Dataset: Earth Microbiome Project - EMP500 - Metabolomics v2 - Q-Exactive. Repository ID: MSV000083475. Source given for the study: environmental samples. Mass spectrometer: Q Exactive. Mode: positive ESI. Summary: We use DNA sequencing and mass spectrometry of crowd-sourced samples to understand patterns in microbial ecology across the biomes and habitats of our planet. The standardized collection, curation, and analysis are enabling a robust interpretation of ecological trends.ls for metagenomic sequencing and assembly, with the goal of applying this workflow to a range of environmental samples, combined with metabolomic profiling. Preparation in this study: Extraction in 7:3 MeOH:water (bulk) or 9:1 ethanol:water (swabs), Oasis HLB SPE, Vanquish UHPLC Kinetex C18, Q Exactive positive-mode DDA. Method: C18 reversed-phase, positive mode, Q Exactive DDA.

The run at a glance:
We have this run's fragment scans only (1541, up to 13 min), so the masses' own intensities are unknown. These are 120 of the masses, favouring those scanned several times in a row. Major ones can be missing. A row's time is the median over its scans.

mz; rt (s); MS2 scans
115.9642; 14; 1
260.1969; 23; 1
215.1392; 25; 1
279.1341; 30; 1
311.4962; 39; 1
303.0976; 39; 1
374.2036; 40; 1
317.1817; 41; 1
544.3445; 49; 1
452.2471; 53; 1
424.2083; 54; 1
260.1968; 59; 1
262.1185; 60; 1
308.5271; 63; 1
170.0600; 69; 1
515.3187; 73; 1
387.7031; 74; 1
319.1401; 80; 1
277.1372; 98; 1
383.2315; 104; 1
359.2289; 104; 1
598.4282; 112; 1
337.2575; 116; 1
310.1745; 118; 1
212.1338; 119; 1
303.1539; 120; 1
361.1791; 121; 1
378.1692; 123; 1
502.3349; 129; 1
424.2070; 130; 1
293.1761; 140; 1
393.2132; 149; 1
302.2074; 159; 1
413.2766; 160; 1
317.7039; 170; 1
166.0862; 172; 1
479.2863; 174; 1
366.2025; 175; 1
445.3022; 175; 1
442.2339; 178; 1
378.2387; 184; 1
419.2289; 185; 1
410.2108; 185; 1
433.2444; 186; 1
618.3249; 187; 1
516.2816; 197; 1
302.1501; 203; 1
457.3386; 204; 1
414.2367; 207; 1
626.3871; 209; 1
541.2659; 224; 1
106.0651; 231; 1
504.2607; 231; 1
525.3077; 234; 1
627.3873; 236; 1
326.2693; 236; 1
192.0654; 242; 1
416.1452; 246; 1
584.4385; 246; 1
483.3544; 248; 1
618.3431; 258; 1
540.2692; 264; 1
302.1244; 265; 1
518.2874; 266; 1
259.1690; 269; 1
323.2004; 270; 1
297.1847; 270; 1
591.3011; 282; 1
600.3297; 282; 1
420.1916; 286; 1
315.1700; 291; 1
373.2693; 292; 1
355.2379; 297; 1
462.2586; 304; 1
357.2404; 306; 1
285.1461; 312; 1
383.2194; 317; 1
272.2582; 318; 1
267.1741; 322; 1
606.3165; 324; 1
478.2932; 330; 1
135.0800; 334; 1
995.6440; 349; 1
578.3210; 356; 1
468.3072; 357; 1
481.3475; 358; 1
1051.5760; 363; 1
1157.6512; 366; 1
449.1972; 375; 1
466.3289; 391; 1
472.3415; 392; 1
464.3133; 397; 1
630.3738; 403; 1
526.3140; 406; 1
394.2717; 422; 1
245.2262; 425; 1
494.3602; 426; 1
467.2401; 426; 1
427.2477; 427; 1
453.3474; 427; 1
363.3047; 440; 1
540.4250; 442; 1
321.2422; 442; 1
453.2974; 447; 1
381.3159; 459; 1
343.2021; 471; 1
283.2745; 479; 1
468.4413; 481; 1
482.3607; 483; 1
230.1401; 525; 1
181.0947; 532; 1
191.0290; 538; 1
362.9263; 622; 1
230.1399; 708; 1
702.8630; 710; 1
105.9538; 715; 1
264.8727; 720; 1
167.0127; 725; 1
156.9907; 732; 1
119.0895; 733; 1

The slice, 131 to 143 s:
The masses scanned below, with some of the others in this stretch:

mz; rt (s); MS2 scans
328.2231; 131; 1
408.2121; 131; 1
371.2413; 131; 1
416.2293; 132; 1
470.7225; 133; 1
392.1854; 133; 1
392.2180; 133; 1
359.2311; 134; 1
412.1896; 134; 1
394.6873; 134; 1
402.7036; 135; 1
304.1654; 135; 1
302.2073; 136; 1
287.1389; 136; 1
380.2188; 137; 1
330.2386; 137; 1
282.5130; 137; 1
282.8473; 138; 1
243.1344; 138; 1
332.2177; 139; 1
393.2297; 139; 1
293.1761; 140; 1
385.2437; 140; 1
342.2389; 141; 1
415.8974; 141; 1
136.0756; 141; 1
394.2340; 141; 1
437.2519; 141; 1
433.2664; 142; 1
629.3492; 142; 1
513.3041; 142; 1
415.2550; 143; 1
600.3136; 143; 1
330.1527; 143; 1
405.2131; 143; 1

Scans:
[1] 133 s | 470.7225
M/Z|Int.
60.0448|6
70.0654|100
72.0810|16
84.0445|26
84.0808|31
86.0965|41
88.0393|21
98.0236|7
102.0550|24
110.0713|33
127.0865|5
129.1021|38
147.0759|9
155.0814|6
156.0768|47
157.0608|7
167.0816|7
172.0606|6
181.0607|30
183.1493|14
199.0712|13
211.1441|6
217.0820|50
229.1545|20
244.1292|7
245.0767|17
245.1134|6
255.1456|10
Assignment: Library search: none. No confident formula. Low-mass fragments fit 172.0606 C7H10NO4+, 167.0816 C8H11N2O2+, 157.0608 C6H9N2O3+, 156.0768 C6H10N3O2+, 155.0814 C7H11N2O2+, 147.0759 C5H11N2O3+, 129.1021 C6H13N2O+, 127.0865 C6H11N2O+, 110.0713 C5H8N3+, 102.0550 C4H8NO2+, 98.0236 C4H4NO2+, 88.0393 C3H6NO2+, 86.0965 C5H12N+, 84.0808 C5H10N+, 84.0445 C4H6NO+, 72.0810 C4H10N+, 70.0654 C4H8N+, 60.0448 C2H6NO+. Often a marker: 110.0713 (histidine immonium), 86.0965 (leucine or isoleucine immonium), 84.0808 (lysine or pipecolate immonium); isomers are possible.

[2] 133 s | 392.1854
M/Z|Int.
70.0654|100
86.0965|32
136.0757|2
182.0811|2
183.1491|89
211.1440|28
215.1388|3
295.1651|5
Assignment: Likely formula C16H29N3O6S ([M+H]+, ion C16H30N3O6S+).
Peaks:
70.0654 C4H8N+
86.0965 C5H12N+
183.1491 C10H19N2O+
211.1440 C11H19N2O2+ (loss of C5H11NO4S)
295.1651 C15H23N2O4+

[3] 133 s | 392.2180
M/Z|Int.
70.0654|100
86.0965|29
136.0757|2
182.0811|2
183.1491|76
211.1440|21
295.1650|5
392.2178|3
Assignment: Likely formula C20H29N3O5 ([M+H]+, ion C20H30N3O5+).
Peaks:
70.0654 C4H8N+
86.0965 C5H12N+
183.1491 C10H19N2O+
211.1440 C11H19N2O2+ (loss of C9H11NO3)
295.1650 C15H23N2O4+ (loss of C5H7NO)
392.2178 C20H30N3O5+ precursor
Chance of each structure for C20H29N3O5 [M+H]+:
0.25 Pro-Ile-Tyr, CCC(C)C(NC(=O)C1CCCN1)C(=O)NC(Cc1ccc(O)cc1)C(=O)O
0.06 Pro-Leu-Tyr, CC(C)CC(NC(=O)C1CCCN1)C(=O)NC(Cc1ccc(O)cc1)C(=O)O
0.69 other

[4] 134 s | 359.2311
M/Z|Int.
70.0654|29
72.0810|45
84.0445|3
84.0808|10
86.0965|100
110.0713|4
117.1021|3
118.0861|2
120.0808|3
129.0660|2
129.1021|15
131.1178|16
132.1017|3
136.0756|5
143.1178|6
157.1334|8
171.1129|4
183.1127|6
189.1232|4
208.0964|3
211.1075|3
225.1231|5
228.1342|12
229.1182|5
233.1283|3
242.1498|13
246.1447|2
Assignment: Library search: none. No confident formula. Low-mass fragments fit 157.1334 C8H17N2O+, 143.1178 C7H15N2O+, 131.1178 C6H15N2O+, 129.1021 C6H13N2O+, 86.0965 C5H12N+, 84.0808 C5H10N+, 72.0810 C4H10N+, 70.0654 C4H8N+. Often a marker: 86.0965 (leucine or isoleucine immonium), 70.0654 (proline immonium); isomers are possible.

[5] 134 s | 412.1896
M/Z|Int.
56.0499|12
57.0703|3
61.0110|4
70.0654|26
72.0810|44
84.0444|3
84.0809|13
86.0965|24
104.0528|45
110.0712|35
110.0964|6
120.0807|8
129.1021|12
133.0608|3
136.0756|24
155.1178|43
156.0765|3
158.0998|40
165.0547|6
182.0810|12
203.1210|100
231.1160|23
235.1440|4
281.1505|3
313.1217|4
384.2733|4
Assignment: Likely formula C19H29N3O5S ([M+H]+, ion C19H30N3O5S+).
Peaks:
56.0499 C3H6N+
61.0110 C2H5S+
70.0654 C4H8N+
72.0810 C4H10N+
84.0809 C5H10N+
86.0965 C5H12N+
104.0528 C4H10NS+
110.0712 C5H8N3+
110.0964 C7H12N+
120.0807 C8H10N+
129.1021 C6H13N2O+
136.0756 C8H10NO+
155.1178 C8H15N2O+
158.0998 C8H16NS+
165.0547 C9H9O3+
182.0810 C9H12NO3+
203.1210 C9H19N2OS+
235.1440 C13H19N2O2+ (loss of C6H11NO3S)

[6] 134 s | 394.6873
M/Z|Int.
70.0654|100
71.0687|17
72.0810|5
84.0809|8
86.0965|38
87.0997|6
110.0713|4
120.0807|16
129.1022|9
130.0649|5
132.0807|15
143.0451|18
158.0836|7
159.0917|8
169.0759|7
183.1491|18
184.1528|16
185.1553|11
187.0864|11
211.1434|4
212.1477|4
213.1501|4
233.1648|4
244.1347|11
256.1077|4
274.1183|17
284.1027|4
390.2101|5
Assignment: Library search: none. No confident formula. Low-mass fragments fit 159.0917 C10H11N2+, 143.0451 C5H7N2O3+, 132.0807 C9H10N+, 129.1022 C6H13N2O+, 120.0807 C8H10N+, 86.0965 C5H12N+, 84.0809 C5H10N+, 72.0810 C4H10N+, 70.0654 C4H8N+. Often a marker: 120.0807 (phenylalanine immonium), 86.0965 (leucine or isoleucine immonium), 70.0654 (proline immonium); isomers are possible.

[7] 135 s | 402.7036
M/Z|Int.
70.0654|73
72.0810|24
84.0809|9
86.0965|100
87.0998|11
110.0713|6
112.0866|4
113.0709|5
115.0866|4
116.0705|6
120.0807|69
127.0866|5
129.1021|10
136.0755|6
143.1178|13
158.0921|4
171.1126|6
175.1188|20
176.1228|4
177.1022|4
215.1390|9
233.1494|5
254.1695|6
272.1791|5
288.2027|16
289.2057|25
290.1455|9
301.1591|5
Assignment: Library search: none. No confident formula. Low-mass fragments fit 171.1126 C8H15N2O2+, 143.1178 C7H15N2O+, 136.0755 C8H10NO+, 129.1021 C6H13N2O+, 120.0807 C8H10N+, 116.0705 C5H10NO2+, 110.0713 C5H8N3+, 86.0965 C5H12N+, 84.0809 C5H10N+, 72.0810 C4H10N+, 70.0654 C4H8N+. Often a marker: 120.0807 (phenylalanine immonium), 86.0965 (leucine or isoleucine immonium), 70.0654 (proline immonium); isomers are possible.

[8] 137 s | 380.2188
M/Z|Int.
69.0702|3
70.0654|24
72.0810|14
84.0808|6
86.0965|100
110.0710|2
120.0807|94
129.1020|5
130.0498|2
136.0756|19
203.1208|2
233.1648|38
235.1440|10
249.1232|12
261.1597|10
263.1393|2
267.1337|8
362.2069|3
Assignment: Likely formula C19H29N3O5 ([M+H]+, ion C19H30N3O5+).
Peaks:
70.0654 C4H8N+
72.0810 C4H10N+
84.0808 C5H10N+
86.0965 C5H12N+
120.0807 C8H10N+
129.1020 C6H13N2O+
136.0756 C8H10NO+
233.1648 C14H21N2O+ (loss of C5H9NO4)
235.1440 C13H19N2O2+ (loss of C6H11NO3)
249.1232 C13H17N2O3+ (loss of C6H13NO2)
261.1597 C15H21N2O2+ (loss of C4H9NO3)
267.1337 C13H19N2O4+ (loss of C6H11NO)
Chance of each structure for C19H29N3O5 [M+H]+:
0.22 Ile-Phe-Thr, CCC(C)C(N)C(=O)NC(Cc1ccccc1)C(=O)NC(C(=O)O)C(C)O
0.19 Leu-Phe-Thr, CC(C)CC(N)C(=O)NC(Cc1ccccc1)C(=O)NC(C(=O)O)C(C)O
0.59 other

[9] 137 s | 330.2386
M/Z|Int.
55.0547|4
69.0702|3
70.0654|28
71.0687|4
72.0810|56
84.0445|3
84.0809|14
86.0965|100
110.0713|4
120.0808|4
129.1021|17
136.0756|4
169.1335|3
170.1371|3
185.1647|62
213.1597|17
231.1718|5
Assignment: Likely formula C16H31N3O4 ([M+H]+, ion C16H32N3O4+).
Peaks:
70.0654 C4H8N+
72.0810 C4H10N+
84.0809 C5H10N+
86.0965 C5H12N+
110.0713 C5H8N3+
129.1021 C6H13N2O+
136.0756 C8H10NO+
185.1647 C10H21N2O+ (loss of C6H11NO3)
213.1597 C11H21N2O2+ (loss of C5H11NO2)
Chance of each structure for C16H31N3O4 [M+H]+:
0.11 Leu-Val-Val, CC(C)CC(N)C(=O)NC(C(=O)NC(C(=O)O)C(C)C)C(C)C
0.05 Ile-Val-Val, CCC(C)C(N)C(=O)NC(C(=O)NC(C(=O)O)C(C)C)C(C)C
0.05 Val-Ile-Val, CCC(C)C(NC(=O)C(N)C(C)C)C(=O)NC(C(=O)O)C(C)C
0.03 Val-Leu-Val, CC(C)CC(NC(=O)C(N)C(C)C)C(=O)NC(C(=O)O)C(C)C
0.76 other

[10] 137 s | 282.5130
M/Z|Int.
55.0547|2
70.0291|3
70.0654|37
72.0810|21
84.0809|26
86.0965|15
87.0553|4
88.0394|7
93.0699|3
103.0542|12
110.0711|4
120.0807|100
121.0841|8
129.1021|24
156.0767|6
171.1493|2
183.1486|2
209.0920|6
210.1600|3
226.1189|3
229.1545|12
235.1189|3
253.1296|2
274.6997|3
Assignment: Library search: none. No confident formula. Low-mass fragments fit 72.0810 C4H10N+, 70.0654 C4H8N+. Often a marker: 70.0654 (proline immonium); isomers are possible.

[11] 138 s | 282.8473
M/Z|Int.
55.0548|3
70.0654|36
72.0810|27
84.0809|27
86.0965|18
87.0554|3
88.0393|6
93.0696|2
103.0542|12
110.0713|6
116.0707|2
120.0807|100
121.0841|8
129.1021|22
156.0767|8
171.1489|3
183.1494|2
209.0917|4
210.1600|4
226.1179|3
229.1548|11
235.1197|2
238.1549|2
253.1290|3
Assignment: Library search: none. No confident formula. Low-mass fragments fit 72.0810 C4H10N+, 70.0654 C4H8N+. Often a marker: 70.0654 (proline immonium); isomers are possible.

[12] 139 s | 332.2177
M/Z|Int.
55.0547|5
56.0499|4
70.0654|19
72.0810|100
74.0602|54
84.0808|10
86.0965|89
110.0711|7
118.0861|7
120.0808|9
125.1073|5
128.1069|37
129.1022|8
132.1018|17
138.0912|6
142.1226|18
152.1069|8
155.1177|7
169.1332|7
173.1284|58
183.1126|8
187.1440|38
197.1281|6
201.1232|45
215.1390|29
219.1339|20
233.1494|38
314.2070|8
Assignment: Likely formula C15H29N3O5 ([M+H]+, ion C15H30N3O5+).
Peaks:
55.0547 C4H7+
56.0499 C3H6N+
70.0654 C4H8N+
72.0810 C4H10N+
74.0602 C3H8NO+
84.0808 C5H10N+
86.0965 C5H12N+
110.0711 C5H8N3+
118.0861 C5H12NO2+
120.0808 C8H10N+
125.1073 C7H13N2+
128.1069 C7H14NO+
129.1022 C6H13N2O+
132.1018 C6H14NO2+
138.0912 C8H12NO+ (loss of C7H18N2O4)
142.1226 C8H16NO+ (loss of C7H14N2O4)
152.1069 C9H14NO+ (loss of C6H16N2O4)
155.1177 C8H15N2O+ (loss of C7H15NO4)
169.1332 C9H17N2O+ (loss of C6H13NO4)
173.1284 C8H17N2O2+ (loss of C7H13NO3)
183.1126 C9H15N2O2+ (loss of C6H15NO3)
187.1440 C9H19N2O2+ (loss of C6H11NO3)
197.1281 C10H17N2O2+ (loss of C5H13NO3)
201.1232 C9H17N2O3+ (loss of C6H13NO2)
215.1390 C10H19N2O3+ (loss of C5H11NO2)
219.1339 C9H19N2O4+ (loss of C6H11NO)
233.1494 C10H21N2O4+ (loss of C5H9NO)
314.2070 C15H28N3O4+ (loss of H2O)
Chance of each structure for C15H29N3O5 [M+H]+:
0.07 Leu-Thr-Val, CC(C)CC(N)C(=O)NC(C(=O)NC(C(=O)O)C(C)C)C(C)O
0.07 Val-Thr-Leu, CC(C)CC(NC(=O)C(NC(=O)C(N)C(C)C)C(C)O)C(=O)O
0.86 other

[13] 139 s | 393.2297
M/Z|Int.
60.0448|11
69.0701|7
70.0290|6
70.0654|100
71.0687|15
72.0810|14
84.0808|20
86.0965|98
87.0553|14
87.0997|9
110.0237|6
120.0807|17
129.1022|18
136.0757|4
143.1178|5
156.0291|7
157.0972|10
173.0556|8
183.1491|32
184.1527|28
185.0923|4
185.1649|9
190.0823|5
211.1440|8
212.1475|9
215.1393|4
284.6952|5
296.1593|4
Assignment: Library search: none. No confident formula. Low-mass fragments fit 173.0556 C6H9N2O4+, 157.0972 C7H13N2O2+, 156.0291 C6H6NO4+, 143.1178 C7H15N2O+, 129.1022 C6H13N2O+, 120.0807 C8H10N+, 110.0237 C5H4NO2+, 87.0553 C3H7N2O+, 86.0965 C5H12N+, 84.0808 C5H10N+, 72.0810 C4H10N+, 70.0654 C4H8N+, 70.0290 C3H4NO+, 69.0701 C5H9+, 60.0448 C2H6NO+. Often a marker: 120.0807 (phenylalanine immonium), 86.0965 (leucine or isoleucine immonium), 84.0808 (lysine or pipecolate immonium); isomers are possible.

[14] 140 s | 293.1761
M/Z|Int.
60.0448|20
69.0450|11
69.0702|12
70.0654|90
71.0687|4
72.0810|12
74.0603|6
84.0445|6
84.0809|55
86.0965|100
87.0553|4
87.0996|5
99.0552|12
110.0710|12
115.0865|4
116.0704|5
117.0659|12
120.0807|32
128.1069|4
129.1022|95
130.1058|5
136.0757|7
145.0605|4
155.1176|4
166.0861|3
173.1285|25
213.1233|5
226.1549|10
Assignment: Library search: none. No confident formula. Low-mass fragments fit 120.0807 C8H10N+, 110.0710 C5H8N3+, 86.0965 C5H12N+, 84.0809 C5H10N+, 84.0445 C4H6NO+, 74.0603 C3H8NO+, 72.0810 C4H10N+, 70.0654 C4H8N+, 69.0702 C5H9+, 69.0450 C3H5N2+, 60.0448 C2H6NO+. Often a marker: 120.0807 (phenylalanine immonium), 86.0965 (leucine or isoleucine immonium), 84.0809 (lysine or pipecolate immonium); isomers are possible.

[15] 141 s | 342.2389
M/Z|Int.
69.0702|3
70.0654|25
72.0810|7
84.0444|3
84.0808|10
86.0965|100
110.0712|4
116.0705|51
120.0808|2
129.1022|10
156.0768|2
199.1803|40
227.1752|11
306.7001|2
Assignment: Tentatively Ile-Ile-Pro, CCC(C)C(N)C(=O)NC(C(=O)N1CCCC1C(=O)O)C(C)CC or a related isomer (C17H31N3O4, [M+H]+).
Peaks:
70.0654 C4H8N+
72.0810 C4H10N+
84.0808 C5H10N+
86.0965 C5H12N+
110.0712 C5H8N3+
116.0705 C5H10NO2+
129.1022 C6H13N2O+
199.1803 C11H23N2O+ (loss of C6H9NO3)
227.1752 C12H23N2O2+ (loss of C5H9NO2)
Chance of each structure for C17H31N3O4 [M+H]+:
0.25 Ile-Ile-Pro, CCC(C)C(N)C(=O)NC(C(=O)N1CCCC1C(=O)O)C(C)CC
0.08 Ile-Leu-Pro, CCC(C)C(N)C(=O)NC(CC(C)C)C(=O)N1CCCC1C(=O)O
0.05 Leu-Ile-Pro, CCC(C)C(NC(=O)C(N)CC(C)C)C(=O)N1CCCC1C(=O)O
0.05 Leu-Leu-Pro, CC(C)CC(N)C(=O)NC(CC(C)C)C(=O)N1CCCC1C(=O)O
0.57 other

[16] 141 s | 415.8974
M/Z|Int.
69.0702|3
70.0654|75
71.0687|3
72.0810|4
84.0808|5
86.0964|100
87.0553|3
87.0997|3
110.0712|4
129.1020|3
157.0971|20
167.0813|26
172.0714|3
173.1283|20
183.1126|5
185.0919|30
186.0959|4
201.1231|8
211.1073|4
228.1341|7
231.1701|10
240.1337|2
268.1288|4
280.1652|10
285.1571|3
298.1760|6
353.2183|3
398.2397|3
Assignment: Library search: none. No confident formula. Low-mass fragments fit 173.1283 C8H17N2O2+, 167.0813 C8H11N2O2+, 157.0971 C7H13N2O2+, 86.0964 C5H12N+, 84.0808 C5H10N+, 70.0654 C4H8N+. Often a marker: 86.0964 (leucine or isoleucine immonium), 70.0654 (proline immonium); isomers are possible.

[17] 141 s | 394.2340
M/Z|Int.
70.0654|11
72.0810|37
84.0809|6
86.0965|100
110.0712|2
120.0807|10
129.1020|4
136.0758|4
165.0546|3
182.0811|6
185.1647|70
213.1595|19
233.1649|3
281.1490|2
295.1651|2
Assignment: Tentatively Leu-Val-Tyr, CC(C)CC(N)C(=O)NC(C(=O)NC(Cc1ccc(O)cc1)C(=O)O)C(C)C or a related isomer (C20H31N3O5, [M+H]+).
Peaks:
70.0654 C4H8N+
72.0810 C4H10N+
84.0809 C5H10N+
86.0965 C5H12N+
120.0807 C8H10N+
129.1020 C6H13N2O+
136.0758 C8H10NO+
182.0811 C9H12NO3+
185.1647 C10H21N2O+
213.1595 C11H21N2O2+ (loss of C9H11NO3)
Chance of each structure for C20H31N3O5 [M+H]+:
0.41 Leu-Val-Tyr, CC(C)CC(N)C(=O)NC(C(=O)NC(Cc1ccc(O)cc1)C(=O)O)C(C)C
0.12 Ile-Val-Tyr, CCC(C)C(N)C(=O)NC(C(=O)NC(Cc1ccc(O)cc1)C(=O)O)C(C)C
0.47 other

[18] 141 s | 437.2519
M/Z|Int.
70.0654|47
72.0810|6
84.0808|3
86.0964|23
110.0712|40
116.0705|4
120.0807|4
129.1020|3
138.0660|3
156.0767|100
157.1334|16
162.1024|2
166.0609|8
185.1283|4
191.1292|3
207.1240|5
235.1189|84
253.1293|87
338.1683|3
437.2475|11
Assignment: Likely formula C20H32N6O5 ([M+H]+, ion C20H33N6O5+).
Peaks:
70.0654 C4H8N+
72.0810 C4H10N+
86.0964 C5H12N+
110.0712 C5H8N3+
116.0705 C5H10NO2+
156.0767 C6H10N3O2+
157.1334 C8H17N2O+
166.0609 C7H8N3O2+
207.1240 C10H15N4O+
235.1189 C11H15N4O2+
253.1293 C11H17N4O3+ (loss of C9H16N2O2)
437.2475 C20H33N6O5+ precursor
Chance of each structure for C20H32N6O5 [M+H]+:
0.08 CCC(C)C(NC(=O)C(C)N)C(=O)N1CCCC1C(=O)NC(Cc1cnc[nH]1)C(=O)O (in silico)
0.07 CC(C)CC(NC(=O)C(C)N)C(=O)N1CCCC1C(=O)NC(Cc1cnc[nH]1)C(=O)O (in silico)
0.85 other

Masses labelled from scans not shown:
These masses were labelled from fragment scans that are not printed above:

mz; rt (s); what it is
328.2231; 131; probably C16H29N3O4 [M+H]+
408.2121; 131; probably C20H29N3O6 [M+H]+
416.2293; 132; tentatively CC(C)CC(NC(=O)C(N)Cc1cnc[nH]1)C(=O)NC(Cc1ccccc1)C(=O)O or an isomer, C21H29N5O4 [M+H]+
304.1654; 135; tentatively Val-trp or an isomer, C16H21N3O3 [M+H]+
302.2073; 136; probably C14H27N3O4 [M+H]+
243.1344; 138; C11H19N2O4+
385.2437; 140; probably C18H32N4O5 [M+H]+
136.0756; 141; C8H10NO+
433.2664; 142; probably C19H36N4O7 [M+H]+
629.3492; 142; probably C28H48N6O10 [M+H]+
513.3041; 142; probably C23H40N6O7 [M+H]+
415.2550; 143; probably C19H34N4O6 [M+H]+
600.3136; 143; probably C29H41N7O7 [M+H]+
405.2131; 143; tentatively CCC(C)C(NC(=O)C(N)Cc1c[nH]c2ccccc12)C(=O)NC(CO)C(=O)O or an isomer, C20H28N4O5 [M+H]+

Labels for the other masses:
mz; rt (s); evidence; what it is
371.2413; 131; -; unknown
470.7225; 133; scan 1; unknown
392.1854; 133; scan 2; probably C16H29N3O6S [M+H]+
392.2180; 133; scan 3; probably C20H29N3O5 [M+H]+
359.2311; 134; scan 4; unknown
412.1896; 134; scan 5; probably C19H29N3O5S [M+H]+
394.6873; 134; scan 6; unknown
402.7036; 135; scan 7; unknown
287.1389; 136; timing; probably [M+H-NH3]+ of the molecule that gives 304.1654 (tentatively Val-trp or an isomer)
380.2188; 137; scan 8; probably C19H29N3O5 [M+H]+
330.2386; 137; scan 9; probably C16H31N3O4 [M+H]+
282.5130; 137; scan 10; unknown
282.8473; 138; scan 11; unknown
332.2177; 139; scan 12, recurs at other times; probably C15H29N3O5 [M+H]+ (perhaps background, or a peak's tail)
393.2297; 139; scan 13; unknown
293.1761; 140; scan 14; unknown
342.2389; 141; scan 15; tentatively Ile-Ile-Pro or an isomer, C17H31N3O4 [M+H]+
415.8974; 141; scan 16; unknown
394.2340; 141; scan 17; tentatively Leu-Val-Tyr or an isomer, C20H31N3O5 [M+H]+
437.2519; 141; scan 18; probably C20H32N6O5 [M+H]+
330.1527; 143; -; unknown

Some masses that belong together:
- At 135 s, 2 masses probably come from one molecule, tentatively Val-trp or an isomer (C16H21N3O3): 304.1654 [M+H]+ and 287.1389 [M+H-NH3]+.